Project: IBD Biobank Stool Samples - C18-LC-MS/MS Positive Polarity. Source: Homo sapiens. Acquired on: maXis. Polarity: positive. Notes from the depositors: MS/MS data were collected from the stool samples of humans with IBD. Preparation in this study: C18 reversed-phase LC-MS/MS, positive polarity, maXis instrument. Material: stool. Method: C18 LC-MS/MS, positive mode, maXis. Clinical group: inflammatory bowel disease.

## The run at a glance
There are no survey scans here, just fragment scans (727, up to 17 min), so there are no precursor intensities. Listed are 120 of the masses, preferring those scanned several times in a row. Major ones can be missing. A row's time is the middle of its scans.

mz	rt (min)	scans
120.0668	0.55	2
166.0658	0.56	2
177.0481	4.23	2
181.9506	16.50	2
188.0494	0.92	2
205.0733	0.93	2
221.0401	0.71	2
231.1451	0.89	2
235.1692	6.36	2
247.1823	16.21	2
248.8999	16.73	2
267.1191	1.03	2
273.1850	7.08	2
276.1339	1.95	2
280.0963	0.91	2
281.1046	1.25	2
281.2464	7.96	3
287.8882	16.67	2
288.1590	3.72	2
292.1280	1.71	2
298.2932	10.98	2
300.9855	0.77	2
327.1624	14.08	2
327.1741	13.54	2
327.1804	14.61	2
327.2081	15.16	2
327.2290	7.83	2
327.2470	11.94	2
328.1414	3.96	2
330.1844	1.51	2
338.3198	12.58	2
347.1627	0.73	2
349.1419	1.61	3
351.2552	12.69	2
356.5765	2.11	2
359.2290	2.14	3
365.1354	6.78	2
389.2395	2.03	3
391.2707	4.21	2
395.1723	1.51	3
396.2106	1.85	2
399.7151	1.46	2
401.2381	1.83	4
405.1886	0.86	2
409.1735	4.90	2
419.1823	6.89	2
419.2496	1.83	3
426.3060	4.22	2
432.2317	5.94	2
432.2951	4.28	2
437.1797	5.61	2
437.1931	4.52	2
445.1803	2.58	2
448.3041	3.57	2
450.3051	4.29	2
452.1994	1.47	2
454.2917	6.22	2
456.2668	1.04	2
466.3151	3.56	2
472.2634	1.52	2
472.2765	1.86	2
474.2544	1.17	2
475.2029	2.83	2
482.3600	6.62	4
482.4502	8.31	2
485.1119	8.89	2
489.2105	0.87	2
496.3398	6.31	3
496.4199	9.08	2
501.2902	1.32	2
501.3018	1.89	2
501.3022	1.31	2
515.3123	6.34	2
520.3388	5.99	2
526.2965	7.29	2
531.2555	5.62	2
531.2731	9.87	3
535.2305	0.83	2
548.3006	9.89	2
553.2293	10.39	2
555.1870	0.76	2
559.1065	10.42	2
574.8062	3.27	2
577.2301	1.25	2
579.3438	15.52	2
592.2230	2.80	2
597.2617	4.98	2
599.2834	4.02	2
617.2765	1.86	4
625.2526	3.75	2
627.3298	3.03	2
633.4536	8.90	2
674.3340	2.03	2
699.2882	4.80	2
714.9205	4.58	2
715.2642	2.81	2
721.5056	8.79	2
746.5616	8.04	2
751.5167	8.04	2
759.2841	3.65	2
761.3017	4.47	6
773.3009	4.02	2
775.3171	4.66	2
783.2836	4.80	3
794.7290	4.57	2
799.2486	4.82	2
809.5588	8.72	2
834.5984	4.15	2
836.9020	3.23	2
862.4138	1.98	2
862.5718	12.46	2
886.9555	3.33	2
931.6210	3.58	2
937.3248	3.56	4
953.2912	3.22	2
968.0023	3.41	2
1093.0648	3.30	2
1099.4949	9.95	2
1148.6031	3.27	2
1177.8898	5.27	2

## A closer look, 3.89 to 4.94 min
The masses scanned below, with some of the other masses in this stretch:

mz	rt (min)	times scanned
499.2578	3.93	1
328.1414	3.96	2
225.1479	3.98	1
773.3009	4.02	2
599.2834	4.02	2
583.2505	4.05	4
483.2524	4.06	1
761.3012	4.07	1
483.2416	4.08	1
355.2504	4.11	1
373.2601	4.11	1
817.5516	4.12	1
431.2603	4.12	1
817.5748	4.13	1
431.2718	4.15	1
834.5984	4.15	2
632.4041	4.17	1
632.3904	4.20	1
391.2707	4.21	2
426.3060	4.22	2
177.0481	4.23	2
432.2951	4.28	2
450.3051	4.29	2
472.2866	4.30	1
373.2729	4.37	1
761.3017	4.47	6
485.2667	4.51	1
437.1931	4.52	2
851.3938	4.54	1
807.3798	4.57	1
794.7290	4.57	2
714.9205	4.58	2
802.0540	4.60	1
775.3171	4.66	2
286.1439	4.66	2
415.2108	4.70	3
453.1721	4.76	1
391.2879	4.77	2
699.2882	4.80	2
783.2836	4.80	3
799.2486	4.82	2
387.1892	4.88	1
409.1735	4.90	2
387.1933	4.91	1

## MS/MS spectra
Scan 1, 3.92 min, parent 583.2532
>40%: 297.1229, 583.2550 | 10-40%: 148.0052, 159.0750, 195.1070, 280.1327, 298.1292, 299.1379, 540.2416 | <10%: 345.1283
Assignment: C33H35N4O6+; most likely C33H34N4O6 as [M+H]+. No structure assigned. (p = 0.84).
Fragment ions:
- 159.0750 = C6H11N2O3+
- 195.1070 = C5H15N4O4+
- 280.1327 = C18H18NO2+
- 297.1229 = C17H17N2O3+
- 299.1379 = C17H19N2O3+
- 345.1283 = C26H17O+
- 583.2550 = C33H35N4O6+ precursor

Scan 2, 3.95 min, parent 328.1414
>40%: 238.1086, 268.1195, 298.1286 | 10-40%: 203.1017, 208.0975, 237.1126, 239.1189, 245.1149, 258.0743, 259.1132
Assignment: Precursor loses C2H4O2 to 268.1195.

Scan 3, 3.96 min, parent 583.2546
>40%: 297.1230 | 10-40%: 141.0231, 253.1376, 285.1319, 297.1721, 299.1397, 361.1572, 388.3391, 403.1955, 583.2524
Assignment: Best ion formula, uncertain: C33H35N4O6+. (p = 0.56).
Fragment ions:
- 253.1376 = C9H21N2O6+
- 297.1230 = C17H17N2O3+
- 299.1397 = C17H19N2O3+
- 361.1572 = C27H21O+
- 403.1955 = C20H27N4O5+
- 583.2524 = C33H35N4O6+ precursor

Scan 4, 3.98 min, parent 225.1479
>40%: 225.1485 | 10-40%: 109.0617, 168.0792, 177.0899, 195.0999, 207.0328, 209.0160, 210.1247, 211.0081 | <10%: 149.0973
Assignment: Best ion formula, uncertain: C13H21O3+.

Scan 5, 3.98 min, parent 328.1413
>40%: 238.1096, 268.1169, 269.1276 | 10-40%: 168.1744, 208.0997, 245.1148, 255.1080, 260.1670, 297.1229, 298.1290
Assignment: Precursor loses CH2O to 298.1290. Low-mass fragments fit 168.1744 C11H22N+.

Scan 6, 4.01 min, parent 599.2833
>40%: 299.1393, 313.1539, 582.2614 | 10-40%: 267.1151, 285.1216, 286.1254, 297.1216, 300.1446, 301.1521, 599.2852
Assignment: Tentatively C=CC1=C(C)C(=Cc2[nH]c(Cc3[nH]c(C=C4NC(=O)C(C)=C4C=C)c(C)c3CCC(=O)O)c(CCC(=O)OC)c2C)NC1=O or a related isomer (C34H38N4O6, [M+H]+). (p = 0.51). Class: Tetrapyrroles and derivatives.
Fragment ions:
- 267.1151 = C21H15+
- 285.1216 = C16H17N2O3+
- 297.1216 = C17H17N2O3+
- 299.1393 = C17H19N2O3+
- 301.1521 = C17H21N2O3+
- 313.1539 = C18H21N2O3+
- 582.2614 = C34H36N3O6+ (NH3 lost)
- 599.2852 = C34H39N4O6+ precursor
Structure candidates for C34H38N4O6 [M+H]+, most likely first:
- C=CC1=C(C)C(=Cc2[nH]c(Cc3[nH]c(C=C4NC(=O)C(C)=C4C=C)c(C)c3CCC(=O)O)c(CCC(=O)OC)c2C)NC1=O, p=0.12
- C=CC1=C(C)C(=O)NC1=Cc1[nH]c(Cc2[nH]c(C=C3NC(=O)C(C)=C3C=C)c(C)c2CCC(=O)OC)c(CCC(=O)O)c1C, p=0.04
- not listed, p=0.84

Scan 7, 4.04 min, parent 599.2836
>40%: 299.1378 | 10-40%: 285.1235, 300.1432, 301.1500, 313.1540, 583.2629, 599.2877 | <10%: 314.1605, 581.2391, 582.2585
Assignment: Best ion formula, uncertain: C34H39N4O6+. (p = 0.76).
Fragment ions:
- 285.1235 = C16H17N2O3+
- 299.1378 = C17H19N2O3+
- 301.1500 = C12H21N4O5+
- 313.1540 = C18H21N2O3+
- 314.1605 = C15H24NO6+
- 582.2585 = C34H36N3O6+ (NH3 lost)
- 583.2629 = C34H37N3O6+•
- 599.2877 = C34H39N4O6+ precursor
Structure candidates for C34H38N4O6 [M+H]+, most likely first:
- CN1CCC23c4c5ccc(O)c4OC2C(=NN=C2CCC4(O)C6Cc7ccc(O)c8c7C4(CCN6C)C2O8)CCC3(O)C1C5, p=0.40
- C=CC1=C(C)C(=O)NC1=Cc1[nH]c(Cc2[nH]c(C=C3NC(=O)C(C)=C3C=C)c(C)c2CCC(=O)OC)c(CCC(=O)O)c1C, p=0.04
- C=CC1=C(C)C(=Cc2[nH]c(Cc3[nH]c(C=C4NC(=O)C(C)=C4C=C)c(C)c3CCC(=O)O)c(CCC(=O)OC)c2C)NC1=O, p=0.04
- C=CC1=C(C)C(=Cc2[nH]c(Cc3[nH]c(C=C4NC(=O)C(C)=C4C=C)c(C)c3CCC(=O)OC)c(CCC(=O)O)c2C)NC1=O, p=0.03
- not listed, p=0.49

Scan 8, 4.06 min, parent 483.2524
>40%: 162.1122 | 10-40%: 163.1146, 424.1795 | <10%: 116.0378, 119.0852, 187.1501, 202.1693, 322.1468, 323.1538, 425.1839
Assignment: Precursor loses C3H9N to 424.1795. Low-mass fragments fit 119.0852 C9H11+.

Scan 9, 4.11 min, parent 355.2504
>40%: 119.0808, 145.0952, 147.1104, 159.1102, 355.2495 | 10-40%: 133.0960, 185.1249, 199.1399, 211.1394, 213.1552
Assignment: Low-mass fragments fit 133.0960 C5H13N2O2+, 119.0808 C4H11N2O2+.

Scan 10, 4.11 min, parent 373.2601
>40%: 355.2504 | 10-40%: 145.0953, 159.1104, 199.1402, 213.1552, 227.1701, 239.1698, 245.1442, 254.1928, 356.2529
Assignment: Precursor loses H2O to 355.2504.

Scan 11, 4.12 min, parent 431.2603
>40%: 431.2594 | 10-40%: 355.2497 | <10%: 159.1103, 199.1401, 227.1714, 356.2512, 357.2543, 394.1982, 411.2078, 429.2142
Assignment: Unknown.

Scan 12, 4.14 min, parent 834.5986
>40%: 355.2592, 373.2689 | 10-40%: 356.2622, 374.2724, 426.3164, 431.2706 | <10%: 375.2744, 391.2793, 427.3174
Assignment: Ion formula C48H84NO10+; adduct and structure open. (p = 0.97). Class: Steroids and steroid derivatives.
Fragment ions:
- 355.2592 = C24H35O2+
- 426.3164 = C31H40N+
- 431.2706 = C33H35+

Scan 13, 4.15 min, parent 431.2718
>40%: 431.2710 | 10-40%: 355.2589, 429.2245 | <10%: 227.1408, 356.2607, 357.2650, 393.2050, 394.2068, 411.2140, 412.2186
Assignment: No confident match or formula.

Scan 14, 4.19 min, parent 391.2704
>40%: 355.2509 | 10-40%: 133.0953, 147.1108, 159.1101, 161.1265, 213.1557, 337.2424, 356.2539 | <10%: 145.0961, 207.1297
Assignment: Precursor loses 2 H2O to 355.2509. Low-mass fragments fit 145.0961 C6H13N2O2+.

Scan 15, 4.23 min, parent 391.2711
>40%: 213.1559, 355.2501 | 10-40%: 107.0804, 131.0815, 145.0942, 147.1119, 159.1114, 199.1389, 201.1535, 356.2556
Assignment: Precursor loses 2 H2O to 355.2501. Low-mass fragments fit 147.1119 C6H15N2O2+, 107.0804 C3H11N2O2+.

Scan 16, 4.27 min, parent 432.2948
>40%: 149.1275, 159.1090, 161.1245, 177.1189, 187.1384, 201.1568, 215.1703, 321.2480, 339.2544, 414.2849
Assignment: Precursor loses H2O to 414.2849. Low-mass fragments fit 149.1275 C6H17N2O2+.

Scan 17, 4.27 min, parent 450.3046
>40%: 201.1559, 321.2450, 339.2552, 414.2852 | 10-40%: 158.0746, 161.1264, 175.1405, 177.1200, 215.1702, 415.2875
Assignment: Precursor loses 2 H2O to 414.2852.

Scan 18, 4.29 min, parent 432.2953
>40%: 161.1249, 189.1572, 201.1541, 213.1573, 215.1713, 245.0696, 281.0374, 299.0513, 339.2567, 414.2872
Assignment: No annotation.

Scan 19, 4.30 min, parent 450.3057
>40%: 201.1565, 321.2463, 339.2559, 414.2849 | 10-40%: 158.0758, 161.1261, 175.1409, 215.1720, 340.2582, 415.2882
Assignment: Precursor loses 2 H2O to 414.2849.

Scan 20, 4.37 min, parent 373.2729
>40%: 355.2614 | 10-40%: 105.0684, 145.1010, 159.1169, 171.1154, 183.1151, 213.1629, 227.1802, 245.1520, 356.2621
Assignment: Ion formula C24H37O3+; adduct and structure open. (p = 1.00).
Fragment ions:
- 105.0684 = C8H9+
- 145.1010 = C11H13+
- 159.1169 = C12H15+
- 171.1154 = C13H15+
- 183.1151 = C14H15+
- 213.1629 = C16H21+
- 227.1802 = C17H23+
- 245.1520 = C16H21O2+
- 355.2614 = C24H35O2+ (H2O lost)

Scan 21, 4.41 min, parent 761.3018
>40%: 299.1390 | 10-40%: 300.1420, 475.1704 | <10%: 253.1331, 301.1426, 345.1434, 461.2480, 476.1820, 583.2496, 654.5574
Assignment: C39H45N4O12+; most likely C39H44N4O12 as [M+H]+. No structure assigned. (p = 0.76). Class: Tetrapyrroles and derivatives.
Fragment ions:
- 253.1331 = C16H17N2O+
- 299.1390 = C17H19N2O3+
- 345.1434 = C18H21N2O5+
Structure candidates for C39H44N4O12 [M+H]+, most likely first:
- Bilirubin glucuronide, C=CC1=C(C)C(=Cc2[nH]c(Cc3[nH]c(C=C4NC(=O)C(C)=C4C=C)c(C)c3CCC(=O)O)c(CCC(=O)OC3OC(C(=O)O)C(O)C(O)C3O)c2C)NC1=O, p=0.23
- mono(glucosyluronic acid)bilirubin, C=CC1=C(C)C(=Cc2[nH]c(Cc3[nH]c(C=C4NC(=O)C(C)=C4C=C)c(C)c3CCC(=O)OC3OC(C(=O)O)C(O)C(O)C3O)c(CCC(=O)O)c2C)NC1=O, p=0.13
- C=CC1=C(C)C(=Cc2[nH]c(Cc3[nH]c(C=C4NC(=O)C(C)=C4C=C)c(C)c3CCC(=O)O)c(CCC(=O)OC3C(O)OC(C(=O)O)C(O)C3O)c2C)NC1=O, p=0.06
- C=CC1=C(C)C(=Cc2[nH]c(Cc3[nH]c(C=C4NC(=O)C(C)=C4C=C)c(C)c3CCC(=O)OC3C(O)C(O)OC(C(=O)O)C3O)c(CCC(=O)O)c2C)NC1=O, p=0.04
- not listed, p=0.54

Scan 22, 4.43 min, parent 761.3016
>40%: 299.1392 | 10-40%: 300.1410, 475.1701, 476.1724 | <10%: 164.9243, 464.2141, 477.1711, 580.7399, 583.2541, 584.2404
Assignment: Best ion formula, uncertain: C39H45N4O12+. (p = 0.54). Class: Tetrapyrroles and derivatives.
Fragment ions:
- 299.1392 = C17H19N2O3+
Structure candidates for C39H44N4O12 [M+H]+, most likely first:
- Bilirubin glucuronide, C=CC1=C(C)C(=Cc2[nH]c(Cc3[nH]c(C=C4NC(=O)C(C)=C4C=C)c(C)c3CCC(=O)O)c(CCC(=O)OC3OC(C(=O)O)C(O)C(O)C3O)c2C)NC1=O, p=0.23
- mono(glucosyluronic acid)bilirubin, C=CC1=C(C)C(=Cc2[nH]c(Cc3[nH]c(C=C4NC(=O)C(C)=C4C=C)c(C)c3CCC(=O)OC3OC(C(=O)O)C(O)C(O)C3O)c(CCC(=O)O)c2C)NC1=O, p=0.10
- C=CC1=C(C)C(=Cc2[nH]c(Cc3[nH]c(C=C4NC(=O)C(C)=C4C=C)c(C)c3CCC(=O)O)c(CCC(=O)OC3C(O)OC(C(=O)O)C(O)C3O)c2C)NC1=O, p=0.04
- not listed, p=0.63

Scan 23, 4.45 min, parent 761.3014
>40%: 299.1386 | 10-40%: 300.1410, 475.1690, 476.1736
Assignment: Tentatively Bilirubin glucuronide, C=CC1=C(C)C(=Cc2[nH]c(Cc3[nH]c(C=C4NC(=O)C(C)=C4C=C)c(C)c3CCC(=O)O)c(CCC(=O)OC3OC(C(=O)O)C(O)C(O)C3O)c2C)NC1=O or a related isomer (C39H44N4O12, [M+H]+). (p = 0.52). Class: Tetrapyrroles and derivatives.
Fragment ions:
- 299.1386 = C17H19N2O3+
Structure candidates for C39H44N4O12 [M+H]+, most likely first:
- Bilirubin glucuronide, C=CC1=C(C)C(=Cc2[nH]c(Cc3[nH]c(C=C4NC(=O)C(C)=C4C=C)c(C)c3CCC(=O)O)c(CCC(=O)OC3OC(C(=O)O)C(O)C(O)C3O)c2C)NC1=O, p=0.23
- mono(glucosyluronic acid)bilirubin, C=CC1=C(C)C(=Cc2[nH]c(Cc3[nH]c(C=C4NC(=O)C(C)=C4C=C)c(C)c3CCC(=O)OC3OC(C(=O)O)C(O)C(O)C3O)c(CCC(=O)O)c2C)NC1=O, p=0.21
- C=CC1=C(C)C(=Cc2[nH]c(Cc3[nH]c(C=C4NC(=O)C(C)=C4C=C)c(C)c3CCC(=O)O)c(CCC(=O)OC3C(O)C(O)OC(C(=O)O)C3O)c2C)NC1=O, p=0.03
- C=CC1=C(C)C(=Cc2[nH]c(Cc3[nH]c(C=C4NC(=O)C(C)=C4C=C)c(C)c3CCC(=O)O)c(CCC(=O)OC3C(O)OC(C(=O)O)C(O)C3O)c2C)NC1=O, p=0.03
- not listed, p=0.50

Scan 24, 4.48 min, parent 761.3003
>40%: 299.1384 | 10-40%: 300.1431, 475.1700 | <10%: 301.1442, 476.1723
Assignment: Tentatively Bilirubin glucuronide, C=CC1=C(C)C(=Cc2[nH]c(Cc3[nH]c(C=C4NC(=O)C(C)=C4C=C)c(C)c3CCC(=O)O)c(CCC(=O)OC3OC(C(=O)O)C(O)C(O)C3O)c2C)NC1=O or a related isomer (C39H44N4O12, [M+H]+). (p = 0.52).
Fragment ions:
- 299.1384 = C17H19N2O3+
Structure candidates for C39H44N4O12 [M+H]+, most likely first:
- Bilirubin glucuronide, C=CC1=C(C)C(=Cc2[nH]c(Cc3[nH]c(C=C4NC(=O)C(C)=C4C=C)c(C)c3CCC(=O)O)c(CCC(=O)OC3OC(C(=O)O)C(O)C(O)C3O)c2C)NC1=O, p=0.23
- mono(glucosyluronic acid)bilirubin, C=CC1=C(C)C(=Cc2[nH]c(Cc3[nH]c(C=C4NC(=O)C(C)=C4C=C)c(C)c3CCC(=O)OC3OC(C(=O)O)C(O)C(O)C3O)c(CCC(=O)O)c2C)NC1=O, p=0.21
- C=CC1=C(C)C(=Cc2[nH]c(Cc3[nH]c(C=C4NC(=O)C(C)=C4C=C)c(C)c3CCC(=O)O)c(CCC(=O)OC3C(O)C(O)OC(C(=O)O)C3O)c2C)NC1=O, p=0.03
- C=CC1=C(C)C(=Cc2[nH]c(Cc3[nH]c(C=C4NC(=O)C(C)=C4C=C)c(C)c3CCC(=O)O)c(CCC(=O)OC3C(O)OC(C(=O)O)C(O)C3O)c2C)NC1=O, p=0.03
- not listed, p=0.50

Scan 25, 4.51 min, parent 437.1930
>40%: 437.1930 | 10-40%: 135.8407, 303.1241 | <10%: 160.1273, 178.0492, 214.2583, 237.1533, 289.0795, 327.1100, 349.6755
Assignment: Best ion formula, uncertain: C24H30NaO6+. Another ion of the same compound would help confirm this.

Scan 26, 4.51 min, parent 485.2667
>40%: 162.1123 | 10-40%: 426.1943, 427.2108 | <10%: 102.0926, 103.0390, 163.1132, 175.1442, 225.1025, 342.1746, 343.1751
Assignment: Precursor loses C3H9N to 426.1943. Low-mass fragments fit 103.0390 C4H7O3+.

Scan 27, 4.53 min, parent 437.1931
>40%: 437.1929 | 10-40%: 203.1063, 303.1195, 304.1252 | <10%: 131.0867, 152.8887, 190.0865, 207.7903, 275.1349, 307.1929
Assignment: Ion formula C24H30NaO6+; adduct and structure open. Another ion of the same compound would help confirm this.

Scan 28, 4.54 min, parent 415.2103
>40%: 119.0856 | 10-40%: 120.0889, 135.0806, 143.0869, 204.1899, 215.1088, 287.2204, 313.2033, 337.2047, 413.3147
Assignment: Ion formula C24H31O6+; adduct and structure open.

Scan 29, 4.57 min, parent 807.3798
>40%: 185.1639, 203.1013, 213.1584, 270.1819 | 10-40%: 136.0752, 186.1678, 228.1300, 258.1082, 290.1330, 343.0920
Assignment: Not annotated.

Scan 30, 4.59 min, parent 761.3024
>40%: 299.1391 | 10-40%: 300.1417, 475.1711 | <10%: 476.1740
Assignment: Tentatively Bilirubin glucuronide, C=CC1=C(C)C(=Cc2[nH]c(Cc3[nH]c(C=C4NC(=O)C(C)=C4C=C)c(C)c3CCC(=O)O)c(CCC(=O)OC3OC(C(=O)O)C(O)C(O)C3O)c2C)NC1=O or a related isomer (C39H44N4O12, [M+H]+). (p = 0.53).
Fragment ions:
- 299.1391 = C17H19N2O3+
Structure candidates for C39H44N4O12 [M+H]+, most likely first:
- Bilirubin glucuronide, C=CC1=C(C)C(=Cc2[nH]c(Cc3[nH]c(C=C4NC(=O)C(C)=C4C=C)c(C)c3CCC(=O)O)c(CCC(=O)OC3OC(C(=O)O)C(O)C(O)C3O)c2C)NC1=O, p=0.23
- mono(glucosyluronic acid)bilirubin, C=CC1=C(C)C(=Cc2[nH]c(Cc3[nH]c(C=C4NC(=O)C(C)=C4C=C)c(C)c3CCC(=O)OC3OC(C(=O)O)C(O)C(O)C3O)c(CCC(=O)O)c2C)NC1=O, p=0.21
- C=CC1=C(C)C(=Cc2[nH]c(Cc3[nH]c(C=C4NC(=O)C(C)=C4C=C)c(C)c3CCC(=O)O)c(CCC(=O)OC3C(O)C(O)OC(C(=O)O)C3O)c2C)NC1=O, p=0.03
- C=CC1=C(C)C(=Cc2[nH]c(Cc3[nH]c(C=C4NC(=O)C(C)=C4C=C)c(C)c3CCC(=O)O)c(CCC(=O)OC3C(O)OC(C(=O)O)C(O)C3O)c2C)NC1=O, p=0.03
- not listed, p=0.50

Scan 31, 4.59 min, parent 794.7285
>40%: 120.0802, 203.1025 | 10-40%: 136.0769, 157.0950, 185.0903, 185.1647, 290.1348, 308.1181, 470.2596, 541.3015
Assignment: Low-mass fragments fit 120.0802 C8H10N+. Commonly read as 120.0802 (phenylalanine immonium), though other structures fit.

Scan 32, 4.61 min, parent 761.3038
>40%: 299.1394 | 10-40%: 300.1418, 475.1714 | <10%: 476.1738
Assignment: Tentatively Bilirubin glucuronide, C=CC1=C(C)C(=Cc2[nH]c(Cc3[nH]c(C=C4NC(=O)C(C)=C4C=C)c(C)c3CCC(=O)O)c(CCC(=O)OC3OC(C(=O)O)C(O)C(O)C3O)c2C)NC1=O or a related isomer (C39H44N4O12, [M+H]+). (p = 0.53). Class: Tetrapyrroles and derivatives.
Fragment ions:
- 299.1394 = C17H19N2O3+
Structure candidates for C39H44N4O12 [M+H]+, most likely first:
- Bilirubin glucuronide, C=CC1=C(C)C(=Cc2[nH]c(Cc3[nH]c(C=C4NC(=O)C(C)=C4C=C)c(C)c3CCC(=O)O)c(CCC(=O)OC3OC(C(=O)O)C(O)C(O)C3O)c2C)NC1=O, p=0.23
- mono(glucosyluronic acid)bilirubin, C=CC1=C(C)C(=Cc2[nH]c(Cc3[nH]c(C=C4NC(=O)C(C)=C4C=C)c(C)c3CCC(=O)OC3OC(C(=O)O)C(O)C(O)C3O)c(CCC(=O)O)c2C)NC1=O, p=0.21
- C=CC1=C(C)C(=Cc2[nH]c(Cc3[nH]c(C=C4NC(=O)C(C)=C4C=C)c(C)c3CCC(=O)O)c(CCC(=O)OC3C(O)C(O)OC(C(=O)O)C3O)c2C)NC1=O, p=0.03
- C=CC1=C(C)C(=Cc2[nH]c(Cc3[nH]c(C=C4NC(=O)C(C)=C4C=C)c(C)c3CCC(=O)O)c(CCC(=O)OC3C(O)OC(C(=O)O)C(O)C3O)c2C)NC1=O, p=0.03
- not listed, p=0.50

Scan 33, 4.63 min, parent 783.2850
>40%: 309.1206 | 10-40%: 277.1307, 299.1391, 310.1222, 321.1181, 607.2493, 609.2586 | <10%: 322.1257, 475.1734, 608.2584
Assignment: Tentatively Bilirubin glucuronide, C=CC1=C(C)C(=Cc2[nH]c(Cc3[nH]c(C=C4NC(=O)C(C)=C4C=C)c(C)c3CCC(=O)O)c(CCC(=O)OC3OC(C(=O)O)C(O)C(O)C3O)c2C)NC1=O or a related isomer (C39H44N4O12, [M+Na]+). (p = 0.52) Class: Tetrapyrroles and derivatives. Another ion of the same compound would help confirm this.

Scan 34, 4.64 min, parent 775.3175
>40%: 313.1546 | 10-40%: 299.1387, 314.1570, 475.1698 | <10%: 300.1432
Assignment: C40H47N4O12+; most likely C40H46N4O12 as [M+H]+. No structure assigned. (p = 0.97).
Fragment ions:
- 299.1387 = C17H19N2O3+
- 313.1546 = C18H21N2O3+

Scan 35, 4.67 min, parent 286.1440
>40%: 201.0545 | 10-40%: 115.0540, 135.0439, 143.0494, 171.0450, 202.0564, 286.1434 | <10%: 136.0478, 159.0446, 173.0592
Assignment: Level 3: C17H19NO3 | [M+H]+ | Piperine or isomer | O=C(C=CC=Cc1ccc2c(c1)OCO2)N1CCCCC1.
Fragment ions:
- 115.0540 = C9H7+
- 135.0439 = C8H7O2+
- 143.0494 = C10H7O+
- 159.0446 = C10H7O2+
- 173.0592 = C11H9O2+
- 201.0545 = C12H9O3+ (C5H11N lost)
- 286.1434 = C17H20NO3+ precursor

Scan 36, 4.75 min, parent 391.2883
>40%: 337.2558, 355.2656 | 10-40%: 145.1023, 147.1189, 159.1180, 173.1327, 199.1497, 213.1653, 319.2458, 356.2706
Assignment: Candidate ion formulas, none certain: C21H43O4S+ 0.22. Precursor loses 2 H2O to 355.2656, 3 H2O to 337.2558. Low-mass fragments fit 173.1327 C13H17+.

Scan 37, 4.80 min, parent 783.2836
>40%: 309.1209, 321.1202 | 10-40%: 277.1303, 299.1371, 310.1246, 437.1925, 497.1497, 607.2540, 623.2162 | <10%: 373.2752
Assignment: Best ion formula, uncertain: C39H44N4NaO12+. (p = 0.56).
Structure candidates for C39H44N4O12 [M+Na]+, most likely first:
- Bilirubin glucuronide, C=CC1=C(C)C(=Cc2[nH]c(Cc3[nH]c(C=C4NC(=O)C(C)=C4C=C)c(C)c3CCC(=O)O)c(CCC(=O)OC3OC(C(=O)O)C(O)C(O)C3O)c2C)NC1=O, p=0.21
- mono(glucosyluronic acid)bilirubin, C=CC1=C(C)C(=Cc2[nH]c(Cc3[nH]c(C=C4NC(=O)C(C)=C4C=C)c(C)c3CCC(=O)OC3OC(C(=O)O)C(O)C(O)C3O)c(CCC(=O)O)c2C)NC1=O, p=0.10
- C=CC1=C(C)C(=Cc2[nH]c(Cc3[nH]c(C=C4NC(=O)C(C)=C4C=C)c(C)c3CCC(=O)O)c(CCC(=O)OC3C(O)OC(C(=O)O)C(O)C3O)c2C)NC1=O, p=0.03
- not listed, p=0.66

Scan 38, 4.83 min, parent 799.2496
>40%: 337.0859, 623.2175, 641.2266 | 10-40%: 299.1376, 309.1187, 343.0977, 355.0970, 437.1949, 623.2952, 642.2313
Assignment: Precursor loses C6H8O6 to 623.2175.

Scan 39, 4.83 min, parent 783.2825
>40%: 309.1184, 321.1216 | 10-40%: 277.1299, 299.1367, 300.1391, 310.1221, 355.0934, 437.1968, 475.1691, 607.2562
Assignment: C39H44N4NaO12+; most likely C39H44N4O12 as [M+Na]+. No structure assigned. Another ion of the same compound would help confirm this. (p = 0.73)

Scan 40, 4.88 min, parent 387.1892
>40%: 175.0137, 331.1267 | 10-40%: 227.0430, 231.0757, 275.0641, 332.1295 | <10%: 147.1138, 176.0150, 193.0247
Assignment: C21H27N2O5+; most likely C21H26N2O5 as [M+H]+. No structure assigned. A better scan would help confirm this. (p = 0.71).
Fragment ions:
- 193.0247 = C8H5N2O4+
- 227.0430 = C12H7N2O3+
- 231.0757 = C12H11N2O3+
- 275.0641 = C13H11N2O5+
- 331.1267 = C17H19N2O5+ (C4H8 lost)

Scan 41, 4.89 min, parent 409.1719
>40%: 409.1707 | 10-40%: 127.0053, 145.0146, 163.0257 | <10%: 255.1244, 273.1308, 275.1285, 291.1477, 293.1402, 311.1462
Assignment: Comes out with scan 40, and the two masses fit one molecule, C21H26N2O5, as [M+H]+ there and [M+Na]+ here. The ion is then C21H26N2NaO5+.
Fragment ions:
- 255.1244 = C16H17NO2+•
- 273.1308 = C14H20NNaO3+•
- 275.1285 = C16H19O4+
- 293.1402 = C19H19NO2+•
- 311.1462 = C17H22NNaO3+•
- 409.1707 = C21H26N2NaO5+ precursor

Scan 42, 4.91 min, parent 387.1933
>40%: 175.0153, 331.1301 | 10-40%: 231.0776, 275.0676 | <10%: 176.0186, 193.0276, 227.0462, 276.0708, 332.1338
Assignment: Best ion formula, uncertain: C19H32O6P+. (p = 0.66).
Fragment ions:
- 175.0153 = C6H8O4P+
- 227.0462 = C10H12O4P+
- 231.0776 = C10H16O4P+
- 275.0676 = C11H16O6P+
- 331.1301 = C15H24O6P+ (C4H8 lost)
Structure candidates for C19H31O6P [M+H]+, most likely first:
- CC(C)(C)c1ccc(OP2(=O)OCC(CO)(CO)CO2)c(C(C)(C)C)c1 (in silico), p=0.18
- not listed, p=0.82

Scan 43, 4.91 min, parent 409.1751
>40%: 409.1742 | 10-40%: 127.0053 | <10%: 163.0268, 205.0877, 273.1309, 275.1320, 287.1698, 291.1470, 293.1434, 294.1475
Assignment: Elutes with scan 40, and the two masses fit one molecule, C21H26N2O5, as [M+H]+ there and [M+Na]+ here. Going by this scan only: No confident match or formula.

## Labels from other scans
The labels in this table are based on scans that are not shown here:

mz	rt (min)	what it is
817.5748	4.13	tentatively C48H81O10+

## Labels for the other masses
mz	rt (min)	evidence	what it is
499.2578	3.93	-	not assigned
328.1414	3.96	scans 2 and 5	not assigned
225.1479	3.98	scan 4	tentatively C13H21O3+
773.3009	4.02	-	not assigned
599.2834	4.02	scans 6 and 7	tentatively C=CC1=C(C)C(=Cc2[nH]c(Cc3[nH]c(C=C4NC(=O)C(C)=C4C=C)c(C)c3CCC(=O)O)c(CCC(=O)OC)c2C)NC1=O or an isomer, C34H38N4O6 [M+H]+
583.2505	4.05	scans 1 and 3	probably C33H34N4O6 [M+H]+
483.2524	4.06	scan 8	not assigned
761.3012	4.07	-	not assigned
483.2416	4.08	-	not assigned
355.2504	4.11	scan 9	not assigned
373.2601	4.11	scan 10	not assigned
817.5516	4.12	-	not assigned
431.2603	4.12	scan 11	not assigned
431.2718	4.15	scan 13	not assigned
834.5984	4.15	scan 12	C48H84NO10+
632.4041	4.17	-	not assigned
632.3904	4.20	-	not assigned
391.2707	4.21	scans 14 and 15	not assigned
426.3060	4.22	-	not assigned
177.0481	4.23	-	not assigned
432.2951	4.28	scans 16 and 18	not assigned
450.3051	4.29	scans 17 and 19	not assigned
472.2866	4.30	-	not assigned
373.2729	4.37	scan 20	C24H37O3+
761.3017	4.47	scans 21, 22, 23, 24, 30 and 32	tentatively Bilirubin glucuronide or an isomer, C39H44N4O12 [M+H]+
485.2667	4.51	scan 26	not assigned
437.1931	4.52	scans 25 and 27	tentatively C24H30NaO6+
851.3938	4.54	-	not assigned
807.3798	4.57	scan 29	not assigned
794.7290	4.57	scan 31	not assigned
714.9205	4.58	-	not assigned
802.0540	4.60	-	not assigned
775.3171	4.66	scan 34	probably C40H46N4O12 [M+H]+
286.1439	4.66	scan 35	tentatively Piperine or an isomer, C17H19NO3 [M+H]+
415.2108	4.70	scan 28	probably C24H31O6+
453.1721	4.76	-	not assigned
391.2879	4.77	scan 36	not assigned
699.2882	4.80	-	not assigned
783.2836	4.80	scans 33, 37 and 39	tentatively Bilirubin glucuronide or an isomer, C39H44N4O12 [M+Na]+
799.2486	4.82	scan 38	not assigned
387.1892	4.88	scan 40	probably C21H26N2O5 [M+H]+
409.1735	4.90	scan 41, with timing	probably [M+Na]+ of the molecule that gives 387.1892 (C21H26N2O5)
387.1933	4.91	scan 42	tentatively C19H32O6P+

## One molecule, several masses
- At 4.88 min, 2 masses probably come from one molecule, C21H26N2O5: 387.1892 [M+H]+ and 409.1735 [M+Na]+.